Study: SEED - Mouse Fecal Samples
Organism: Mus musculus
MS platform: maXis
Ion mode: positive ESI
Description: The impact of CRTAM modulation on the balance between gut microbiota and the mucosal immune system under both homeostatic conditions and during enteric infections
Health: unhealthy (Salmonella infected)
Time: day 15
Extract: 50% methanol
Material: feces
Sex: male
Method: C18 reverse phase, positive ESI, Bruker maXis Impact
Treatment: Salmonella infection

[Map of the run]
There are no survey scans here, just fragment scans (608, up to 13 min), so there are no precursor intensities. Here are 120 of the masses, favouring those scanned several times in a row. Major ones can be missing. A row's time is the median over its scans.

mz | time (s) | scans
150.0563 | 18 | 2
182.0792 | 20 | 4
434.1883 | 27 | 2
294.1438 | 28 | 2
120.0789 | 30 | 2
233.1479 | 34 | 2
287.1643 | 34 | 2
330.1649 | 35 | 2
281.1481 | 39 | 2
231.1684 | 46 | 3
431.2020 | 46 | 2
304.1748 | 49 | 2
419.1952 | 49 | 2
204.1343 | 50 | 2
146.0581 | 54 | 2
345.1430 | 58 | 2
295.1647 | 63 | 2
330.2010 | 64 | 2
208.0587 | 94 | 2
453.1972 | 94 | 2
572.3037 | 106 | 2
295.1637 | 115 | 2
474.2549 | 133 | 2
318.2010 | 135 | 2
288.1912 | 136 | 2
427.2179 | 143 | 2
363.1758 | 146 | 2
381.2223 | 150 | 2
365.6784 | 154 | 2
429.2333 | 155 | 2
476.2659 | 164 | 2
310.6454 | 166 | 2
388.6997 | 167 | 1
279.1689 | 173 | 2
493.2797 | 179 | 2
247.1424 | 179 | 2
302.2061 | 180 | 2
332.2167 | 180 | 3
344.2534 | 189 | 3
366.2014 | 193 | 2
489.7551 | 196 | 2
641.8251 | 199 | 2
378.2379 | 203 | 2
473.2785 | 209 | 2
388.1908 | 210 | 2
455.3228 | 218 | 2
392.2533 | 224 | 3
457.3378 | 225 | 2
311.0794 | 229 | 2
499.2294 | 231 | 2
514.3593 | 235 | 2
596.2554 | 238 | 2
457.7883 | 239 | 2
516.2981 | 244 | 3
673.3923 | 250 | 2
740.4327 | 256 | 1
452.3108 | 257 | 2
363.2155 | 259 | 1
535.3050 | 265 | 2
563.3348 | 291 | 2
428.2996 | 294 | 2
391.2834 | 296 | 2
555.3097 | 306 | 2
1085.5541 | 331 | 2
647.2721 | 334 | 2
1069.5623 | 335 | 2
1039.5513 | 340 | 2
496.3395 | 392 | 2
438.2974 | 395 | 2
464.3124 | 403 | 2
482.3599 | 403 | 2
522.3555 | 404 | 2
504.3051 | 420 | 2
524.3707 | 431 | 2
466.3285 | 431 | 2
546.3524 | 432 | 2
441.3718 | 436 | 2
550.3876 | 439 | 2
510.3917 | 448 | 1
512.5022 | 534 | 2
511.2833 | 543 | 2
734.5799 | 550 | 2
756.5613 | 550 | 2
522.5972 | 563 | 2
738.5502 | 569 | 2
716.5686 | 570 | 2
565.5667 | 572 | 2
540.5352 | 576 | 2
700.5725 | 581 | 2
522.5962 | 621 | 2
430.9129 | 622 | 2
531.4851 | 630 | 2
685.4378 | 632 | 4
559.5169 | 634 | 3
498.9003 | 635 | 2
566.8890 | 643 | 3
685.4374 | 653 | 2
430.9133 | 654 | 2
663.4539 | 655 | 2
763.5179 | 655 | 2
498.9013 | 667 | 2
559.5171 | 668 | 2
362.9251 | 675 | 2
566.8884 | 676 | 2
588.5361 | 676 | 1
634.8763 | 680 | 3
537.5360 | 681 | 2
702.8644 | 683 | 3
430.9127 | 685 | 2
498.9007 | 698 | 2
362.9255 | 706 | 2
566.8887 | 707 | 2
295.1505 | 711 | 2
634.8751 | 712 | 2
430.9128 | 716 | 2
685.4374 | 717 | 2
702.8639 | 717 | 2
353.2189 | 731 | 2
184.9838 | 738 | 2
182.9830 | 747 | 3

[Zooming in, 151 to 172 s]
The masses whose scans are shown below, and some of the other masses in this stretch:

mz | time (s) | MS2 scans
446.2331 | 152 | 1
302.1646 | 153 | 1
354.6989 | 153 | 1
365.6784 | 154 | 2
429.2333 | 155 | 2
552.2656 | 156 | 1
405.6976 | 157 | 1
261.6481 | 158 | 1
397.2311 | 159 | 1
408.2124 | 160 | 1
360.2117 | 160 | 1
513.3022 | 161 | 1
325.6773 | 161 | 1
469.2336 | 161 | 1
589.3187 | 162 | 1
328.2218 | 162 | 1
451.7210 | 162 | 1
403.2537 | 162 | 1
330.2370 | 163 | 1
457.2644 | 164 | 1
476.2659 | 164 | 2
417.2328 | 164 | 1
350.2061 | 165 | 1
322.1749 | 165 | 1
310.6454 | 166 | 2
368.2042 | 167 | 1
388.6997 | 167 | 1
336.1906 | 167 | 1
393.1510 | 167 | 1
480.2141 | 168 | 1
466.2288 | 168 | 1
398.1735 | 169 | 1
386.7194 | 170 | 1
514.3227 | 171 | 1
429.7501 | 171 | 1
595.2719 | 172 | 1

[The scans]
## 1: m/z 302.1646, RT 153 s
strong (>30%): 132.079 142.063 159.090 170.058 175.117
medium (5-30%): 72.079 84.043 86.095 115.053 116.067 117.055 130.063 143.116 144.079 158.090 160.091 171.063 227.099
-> Small ions: 86.095 C5H12N+, 72.079 C4H10N+.

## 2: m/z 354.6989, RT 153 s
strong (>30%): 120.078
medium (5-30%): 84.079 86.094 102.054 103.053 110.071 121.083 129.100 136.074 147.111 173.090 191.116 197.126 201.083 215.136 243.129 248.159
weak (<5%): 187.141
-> Small ions: 102.054 C4H8NO2+, 86.094 C5H12N+, 84.079 C5H10N+.

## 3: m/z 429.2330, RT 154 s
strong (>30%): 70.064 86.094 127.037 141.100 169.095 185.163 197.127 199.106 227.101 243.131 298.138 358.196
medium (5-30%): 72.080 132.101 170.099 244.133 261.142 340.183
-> C19H33N4O7+; most likely C19H32N4O7 as [M+H]+. No structure assigned. Class: Polypeptides.
Peaks: 70.064 = C4H8N+; 72.080 = C4H10N+; 86.094 = C5H12N+; 127.037 = C6H7O3+; 132.101 = C6H14NO2+; 141.100 = C7H13N2O+; 169.095 = C8H13N2O2+; 185.163 = C10H21N2O+; 197.127 = C10H17N2O2+; 199.106 = C9H15N2O3+; 227.101 = C10H15N2O4+; 243.131 = C11H19N2O4+; 261.142 = C11H21N2O5+; 298.138 = C13H20N3O5+; 340.183 = C16H26N3O5+ (C3H7NO2 lost)
Ranked candidates for C19H32N4O7 [M+H]+: CC(C)CC(NC(=O)C(CCC(=O)O)NC(=O)C1CCCN1C(=O)C(C)N)C(=O)O (in silico) (10%); CCC(C)C(NC(=O)C(CCC(=O)O)NC(=O)C1CCCN1C(=O)C(C)N)C(=O)O (in silico) (6%); none of these (84%)

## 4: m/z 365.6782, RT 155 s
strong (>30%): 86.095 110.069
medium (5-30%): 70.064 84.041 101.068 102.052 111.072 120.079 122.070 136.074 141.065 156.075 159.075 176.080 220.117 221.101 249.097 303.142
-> Small ions: 101.068 C4H9N2O+, 86.095 C5H12N+, 70.064 C4H8N+.

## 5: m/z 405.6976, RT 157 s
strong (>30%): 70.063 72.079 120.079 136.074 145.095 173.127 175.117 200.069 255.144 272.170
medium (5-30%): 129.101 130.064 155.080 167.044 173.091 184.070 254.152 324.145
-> Small ions: 72.079 C4H10N+, 70.063 C4H8N+.

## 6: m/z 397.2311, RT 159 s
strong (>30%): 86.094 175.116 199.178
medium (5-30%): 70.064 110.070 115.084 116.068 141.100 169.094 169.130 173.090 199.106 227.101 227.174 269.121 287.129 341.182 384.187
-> Small ions: 116.068 C5H10NO2+, 86.094 C5H12N+, 70.064 C4H8N+.

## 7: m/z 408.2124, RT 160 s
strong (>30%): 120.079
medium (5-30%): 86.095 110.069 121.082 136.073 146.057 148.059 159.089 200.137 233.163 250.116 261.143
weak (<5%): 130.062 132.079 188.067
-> C20H30N3O6+; most likely C20H29N3O6 as [M+H]+. No structure assigned.
Peaks: 86.095 = C5H12N+; 110.069 = C5H8N3+; 136.073 = C8H10NO+; 146.057 = C9H8NO+; 148.059 = C5H10NO4+; 159.089 = C10H11N2+; 200.137 = C9H18N3O2+; 233.163 = C14H21N2O+; 250.116 = C12H16N3O3+; 261.143 = C11H21N2O5+
Ranked candidates for C20H29N3O6 [M+H]+: Phe-Glu-Ile, CCC(C)C(NC(=O)C(CCC(=O)O)NC(=O)C(N)Cc1ccccc1)C(=O)O (10%); Phe-Leu-Glu, CC(C)CC(NC(=O)C(N)Cc1ccccc1)C(=O)NC(CCC(=O)O)C(=O)O (5%); Phe-Glu-Leu, CC(C)CC(NC(=O)C(CCC(=O)O)NC(=O)C(N)Cc1ccccc1)C(=O)O (5%); Phe-Ile-Glu, CCC(C)C(NC(=O)C(N)Cc1ccccc1)C(=O)NC(CCC(=O)O)C(=O)O (4%); none of these (76%)

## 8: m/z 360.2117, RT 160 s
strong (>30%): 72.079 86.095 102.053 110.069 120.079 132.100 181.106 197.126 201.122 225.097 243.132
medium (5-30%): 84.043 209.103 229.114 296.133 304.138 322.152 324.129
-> C16H30N3O6+; most likely C16H29N3O6 as [M+H]+. No structure assigned. This scan alone may not settle the call.
Peaks: 72.079 = C4H10N+; 84.043 = C4H6NO+; 86.095 = C5H12N+; 102.053 = C4H8NO2+; 132.100 = C6H14NO2+; 181.106 = C7H17O5+; 197.126 = C10H17N2O2+; 201.122 = C9H17N2O3+; 229.114 = C10H17N2O4+; 243.132 = C11H19N2O4+
Ranked candidates for C16H29N3O6 [M+H]+: Ile-Glu-Val, CCC(C)C(N)C(=O)NC(CCC(=O)O)C(=O)NC(C(=O)O)C(C)C (12%); Glu-Val-Leu, CC(C)CC(NC(=O)C(NC(=O)C(N)CCC(=O)O)C(C)C)C(=O)O (9%); Leu-Glu-Val, CC(C)CC(N)C(=O)NC(CCC(=O)O)C(=O)NC(C(=O)O)C(C)C (8%); Glu-Ile-Val, CCC(C)C(NC(=O)C(N)CCC(=O)O)C(=O)NC(C(=O)O)C(C)C (5%); none of these (66%)

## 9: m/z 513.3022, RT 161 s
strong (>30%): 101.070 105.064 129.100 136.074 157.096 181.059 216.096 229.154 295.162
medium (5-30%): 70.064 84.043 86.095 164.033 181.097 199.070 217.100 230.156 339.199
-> Best ion formula, uncertain: C28H41N4O5+. This ion alone may not settle the call.
Peaks: 70.064 = C4H8N+; 84.043 = C4H6NO+; 86.095 = C5H12N+; 101.070 = C4H9N2O+; 105.064 = C3H9N2O2+; 129.100 = C6H13N2O+; 136.074 = C8H10NO+; 157.096 = C7H13N2O2+; 164.033 = C8H6NO3+; 181.059 = C8H9N2O3+; 181.097 = C9H13N2O2+; 199.070 = C8H11N2O4+; 216.096 = C8H14N3O4+; 229.154 = C11H21N2O3+; 295.162 = C15H23N2O4+; 339.199 = C16H27N4O4+

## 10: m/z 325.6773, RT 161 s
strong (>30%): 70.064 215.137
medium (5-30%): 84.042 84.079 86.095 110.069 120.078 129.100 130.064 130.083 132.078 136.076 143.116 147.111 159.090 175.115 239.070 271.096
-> Small ions: 86.095 C5H12N+, 84.079 C5H10N+, 70.064 C4H8N+.

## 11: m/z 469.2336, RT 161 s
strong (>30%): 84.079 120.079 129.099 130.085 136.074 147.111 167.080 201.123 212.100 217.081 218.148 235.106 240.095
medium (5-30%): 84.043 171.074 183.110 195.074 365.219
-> Best ion formula, uncertain: C26H33N2O6+.
Peaks: 84.043 = C4H6NO+; 84.079 = C5H10N+; 130.085 = C6H12NO2+; 136.074 = C8H10NO+; 147.111 = C6H15N2O2+; 167.080 = C8H11N2O2+; 171.074 = C7H11N2O3+; 183.110 = C9H15N2O2+; 195.074 = C9H11N2O3+; 201.123 = C9H17N2O3+; 217.081 = C8H13N2O5+; 235.106 = C12H15N2O3+; 365.219 = C23H29N2O2+
Ranked candidates for C26H32N2O6 [M+H]+: Fmoc-Lys(Boc)-OH, CC(C)(C)OC(=O)NCCCCC(NC(=O)OCC1c2ccccc2-c2ccccc21)C(=O)O (40%); Boc-Lys(Fmoc)-OH, CC(C)(C)OC(=O)NC(CCCCNC(=O)OCC1c2ccccc2-c2ccccc21)C(=O)O (3%); none of these (57%)

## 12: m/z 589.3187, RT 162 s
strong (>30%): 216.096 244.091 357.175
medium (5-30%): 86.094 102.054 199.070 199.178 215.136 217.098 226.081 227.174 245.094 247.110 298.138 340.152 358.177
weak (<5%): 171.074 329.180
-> Small ions: 102.054 C4H8NO2+, 86.094 C5H12N+.

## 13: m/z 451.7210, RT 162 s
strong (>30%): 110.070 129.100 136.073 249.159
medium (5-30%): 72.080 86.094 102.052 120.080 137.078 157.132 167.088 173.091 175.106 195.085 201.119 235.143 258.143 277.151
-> Small ions: 86.094 C5H12N+, 72.080 C4H10N+.

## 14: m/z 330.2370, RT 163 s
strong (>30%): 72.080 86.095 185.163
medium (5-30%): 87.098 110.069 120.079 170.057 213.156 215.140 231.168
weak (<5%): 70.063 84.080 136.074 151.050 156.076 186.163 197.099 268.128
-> C16H32N3O4+; most likely C16H31N3O4 as [M+H]+. No structure assigned.
Peaks: 70.063 = C4H8N+; 72.080 = C4H10N+; 84.080 = C5H10N+; 86.095 = C5H12N+; 110.069 = C5H8N3+; 156.076 = C6H10N3O2+; 170.057 = C11H8NO+; 185.163 = C10H21N2O+; 213.156 = C11H21N2O2+; 215.140 = C15H19O+; 231.168 = C11H23N2O3+ (C5H9NO lost)
Ranked candidates for C16H31N3O4 [M+H]+: Leu-Val-Val, CC(C)CC(N)C(=O)NC(C(=O)NC(C(=O)O)C(C)C)C(C)C (11%); Ile-Val-Val, CCC(C)C(N)C(=O)NC(C(=O)NC(C(=O)O)C(C)C)C(C)C (5%); Val-Ile-Val, CCC(C)C(NC(=O)C(N)C(C)C)C(=O)NC(C(=O)O)C(C)C (5%); Val-Leu-Val, CC(C)CC(NC(=O)C(N)C(C)C)C(=O)NC(C(=O)O)C(C)C (3%); none of these (76%)

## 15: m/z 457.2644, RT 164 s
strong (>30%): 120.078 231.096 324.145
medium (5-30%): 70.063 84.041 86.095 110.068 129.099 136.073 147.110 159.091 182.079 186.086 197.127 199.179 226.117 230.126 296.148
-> Small ions: 147.110 C6H15N2O2+, 86.095 C5H12N+, 70.063 C4H8N+.

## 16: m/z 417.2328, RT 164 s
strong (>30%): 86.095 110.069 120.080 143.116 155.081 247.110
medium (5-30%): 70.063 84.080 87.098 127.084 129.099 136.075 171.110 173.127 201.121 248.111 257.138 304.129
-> Small ions: 86.095 C5H12N+, 84.080 C5H10N+, 70.063 C4H8N+.

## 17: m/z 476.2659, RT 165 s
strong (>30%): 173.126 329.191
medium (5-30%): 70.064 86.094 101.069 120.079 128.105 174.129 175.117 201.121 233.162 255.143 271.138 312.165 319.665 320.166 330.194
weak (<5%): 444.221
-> Small ions: 101.069 C4H9N2O+, 86.094 C5H12N+, 70.064 C4H8N+.

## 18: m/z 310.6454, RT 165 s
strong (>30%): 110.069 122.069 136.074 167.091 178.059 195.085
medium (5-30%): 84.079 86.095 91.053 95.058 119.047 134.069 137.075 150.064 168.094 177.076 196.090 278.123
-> Small ions: 86.095 C5H12N+, 84.079 C5H10N+.

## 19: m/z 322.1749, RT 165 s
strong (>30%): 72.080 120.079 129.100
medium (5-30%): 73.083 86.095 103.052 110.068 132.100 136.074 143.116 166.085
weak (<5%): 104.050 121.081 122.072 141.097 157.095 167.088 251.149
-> Tentatively Val-Gly-Phe, CC(C)C(N)C(=O)NCC(=O)NC(Cc1ccccc1)C(=O)O or a related isomer (C16H23N3O4, [M+H]+). Class: Polypeptides.
Peaks: 72.080 = C4H10N+; 86.095 = C5H12N+; 103.052 = C8H7+; 129.100 = C6H13N2O+; 132.100 = C6H14NO2+; 136.074 = C8H10NO+; 143.116 = C7H15N2O+; 166.085 = C9H12NO2+

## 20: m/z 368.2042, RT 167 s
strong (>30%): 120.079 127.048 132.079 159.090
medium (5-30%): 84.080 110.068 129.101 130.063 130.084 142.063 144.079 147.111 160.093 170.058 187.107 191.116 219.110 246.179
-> Small ions: 84.080 C5H10N+.

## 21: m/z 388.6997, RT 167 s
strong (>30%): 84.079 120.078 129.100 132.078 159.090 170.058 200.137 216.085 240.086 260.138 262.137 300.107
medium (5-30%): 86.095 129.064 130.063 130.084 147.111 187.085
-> Small ions: 86.095 C5H12N+, 84.079 C5H10N+.

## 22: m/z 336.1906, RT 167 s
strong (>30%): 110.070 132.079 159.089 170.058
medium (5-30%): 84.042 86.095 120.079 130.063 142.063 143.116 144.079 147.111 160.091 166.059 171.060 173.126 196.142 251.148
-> Candidate ion formulas, none certain: C17H26N3O4+ 0.41. Small ions: 86.095 C5H12N+.

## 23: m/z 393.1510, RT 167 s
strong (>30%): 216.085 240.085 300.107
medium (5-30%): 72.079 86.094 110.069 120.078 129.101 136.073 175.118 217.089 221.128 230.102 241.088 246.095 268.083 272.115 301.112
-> Tentatively COC(=O)NC(C(=O)OC)C(O)Cc1c(C)nc2n(C)c3nc[nH]c3c(=O)n12 (C16H20N6O6, [M+H]+).
Peaks: 72.079 = C4H10N+; 86.094 = C5H12N+; 110.069 = C5H8N3+; 129.101 = C6H13N2O+; 175.118 = C6H15N4O2+; 221.128 = C12H17N2O2+; 268.083 = C13H10N5O2+; 300.107 = C14H14N5O3+ (C2H7NO3 lost)
Ranked candidates for C16H20N6O6 [M+H]+: COC(=O)NC(C(=O)OC)C(O)Cc1c(C)nc2n(C)c3nc[nH]c3c(=O)n12 (52%); none of these (48%)

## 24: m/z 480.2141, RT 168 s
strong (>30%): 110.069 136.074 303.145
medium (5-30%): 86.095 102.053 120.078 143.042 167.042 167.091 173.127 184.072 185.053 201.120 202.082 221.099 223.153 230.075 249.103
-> Small ions: 143.042 C5H7N2O3+, 102.053 C4H8NO2+, 86.095 C5H12N+.

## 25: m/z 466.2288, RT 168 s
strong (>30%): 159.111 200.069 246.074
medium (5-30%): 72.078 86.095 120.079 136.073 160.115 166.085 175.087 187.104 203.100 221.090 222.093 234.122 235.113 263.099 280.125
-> Best ion formula, uncertain: C21H32N5O7+.
Peaks: 86.095 = C5H12N+; 136.073 = C8H10NO+; 159.111 = C7H15N2O2+; 166.085 = C9H12NO2+; 200.069 = C12H10NO2+; 203.100 = C8H15N2O4+; 221.090 = C11H13N2O3+; 234.122 = C12H16N3O2+; 263.099 = C13H15N2O4+; 280.125 = C13H18N3O4+
Ranked candidates for C21H31N5O7 [M+H]+: CC(C)C(N)C(=O)NC(CO)C(=O)NC(CC(N)=O)C(=O)NC(Cc1ccccc1)C(=O)O (23%); CC(C)C(NC(=O)C(N)CO)C(=O)NC(CC(N)=O)C(=O)NC(Cc1ccccc1)C(=O)O (in silico) (4%); none of these (73%)

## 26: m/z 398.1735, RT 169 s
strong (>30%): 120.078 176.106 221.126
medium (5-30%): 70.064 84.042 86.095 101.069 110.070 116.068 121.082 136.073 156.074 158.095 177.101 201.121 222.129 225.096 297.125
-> Tentatively Thr-Phe-Met, CSCCC(NC(=O)C(Cc1ccccc1)NC(=O)C(N)C(C)O)C(=O)O or a related isomer (C18H27N3O5S, [M+H]+).
Peaks: 70.064 = C4H8N+; 84.042 = C4H6NO+; 86.095 = C5H12N+; 101.069 = C4H9N2O+; 110.070 = C5H8N3+; 116.068 = C5H10NO2+; 136.073 = C8H10NO+; 156.074 = C6H10N3O2+; 158.095 = C11H12N+; 176.106 = C11H14NO+; 177.101 = C10H13N2O+; 201.121 = C9H17N2O3+; 221.126 = C12H17N2O2+; 297.125 = C14H21N2O3S+

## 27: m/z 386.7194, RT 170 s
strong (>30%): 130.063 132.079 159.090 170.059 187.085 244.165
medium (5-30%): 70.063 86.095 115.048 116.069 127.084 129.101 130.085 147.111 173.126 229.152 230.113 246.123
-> Small ions: 116.069 C5H10NO2+, 86.095 C5H12N+.

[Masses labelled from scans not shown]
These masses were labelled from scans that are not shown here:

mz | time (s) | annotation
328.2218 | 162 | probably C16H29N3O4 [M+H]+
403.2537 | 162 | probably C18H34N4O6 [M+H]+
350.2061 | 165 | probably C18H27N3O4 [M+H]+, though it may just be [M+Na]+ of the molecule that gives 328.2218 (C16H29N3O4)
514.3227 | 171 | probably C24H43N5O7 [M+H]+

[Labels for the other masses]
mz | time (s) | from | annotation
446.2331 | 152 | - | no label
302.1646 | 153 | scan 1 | no label
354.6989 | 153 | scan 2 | no label
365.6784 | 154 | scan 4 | no label
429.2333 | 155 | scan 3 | probably C19H32N4O7 [M+H]+
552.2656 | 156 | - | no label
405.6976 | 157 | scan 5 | no label
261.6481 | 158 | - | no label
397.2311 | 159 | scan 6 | no label
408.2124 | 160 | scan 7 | probably C20H29N3O6 [M+H]+
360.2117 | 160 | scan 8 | probably C16H29N3O6 [M+H]+
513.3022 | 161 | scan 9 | tentatively C28H41N4O5+
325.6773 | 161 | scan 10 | no label
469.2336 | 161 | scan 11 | tentatively C26H33N2O6+
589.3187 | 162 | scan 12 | no label
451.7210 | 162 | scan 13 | no label
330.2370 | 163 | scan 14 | probably C16H31N3O4 [M+H]+
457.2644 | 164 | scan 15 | no label
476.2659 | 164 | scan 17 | no label
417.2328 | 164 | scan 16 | no label
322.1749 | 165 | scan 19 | tentatively Val-Gly-Phe or an isomer, C16H23N3O4 [M+H]+
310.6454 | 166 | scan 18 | no label
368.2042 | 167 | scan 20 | no label
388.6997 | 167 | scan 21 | no label
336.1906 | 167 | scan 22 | no label
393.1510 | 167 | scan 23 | tentatively COC(=O)NC(C(=O)OC)C(O)Cc1c(C)nc2n(C)c3nc[nH]c3c(=O)n12, C16H20N6O6 [M+H]+
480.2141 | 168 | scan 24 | no label
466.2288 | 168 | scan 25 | tentatively C21H32N5O7+
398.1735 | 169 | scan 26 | tentatively Thr-Phe-Met or an isomer, C18H27N3O5S [M+H]+
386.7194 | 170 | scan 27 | no label
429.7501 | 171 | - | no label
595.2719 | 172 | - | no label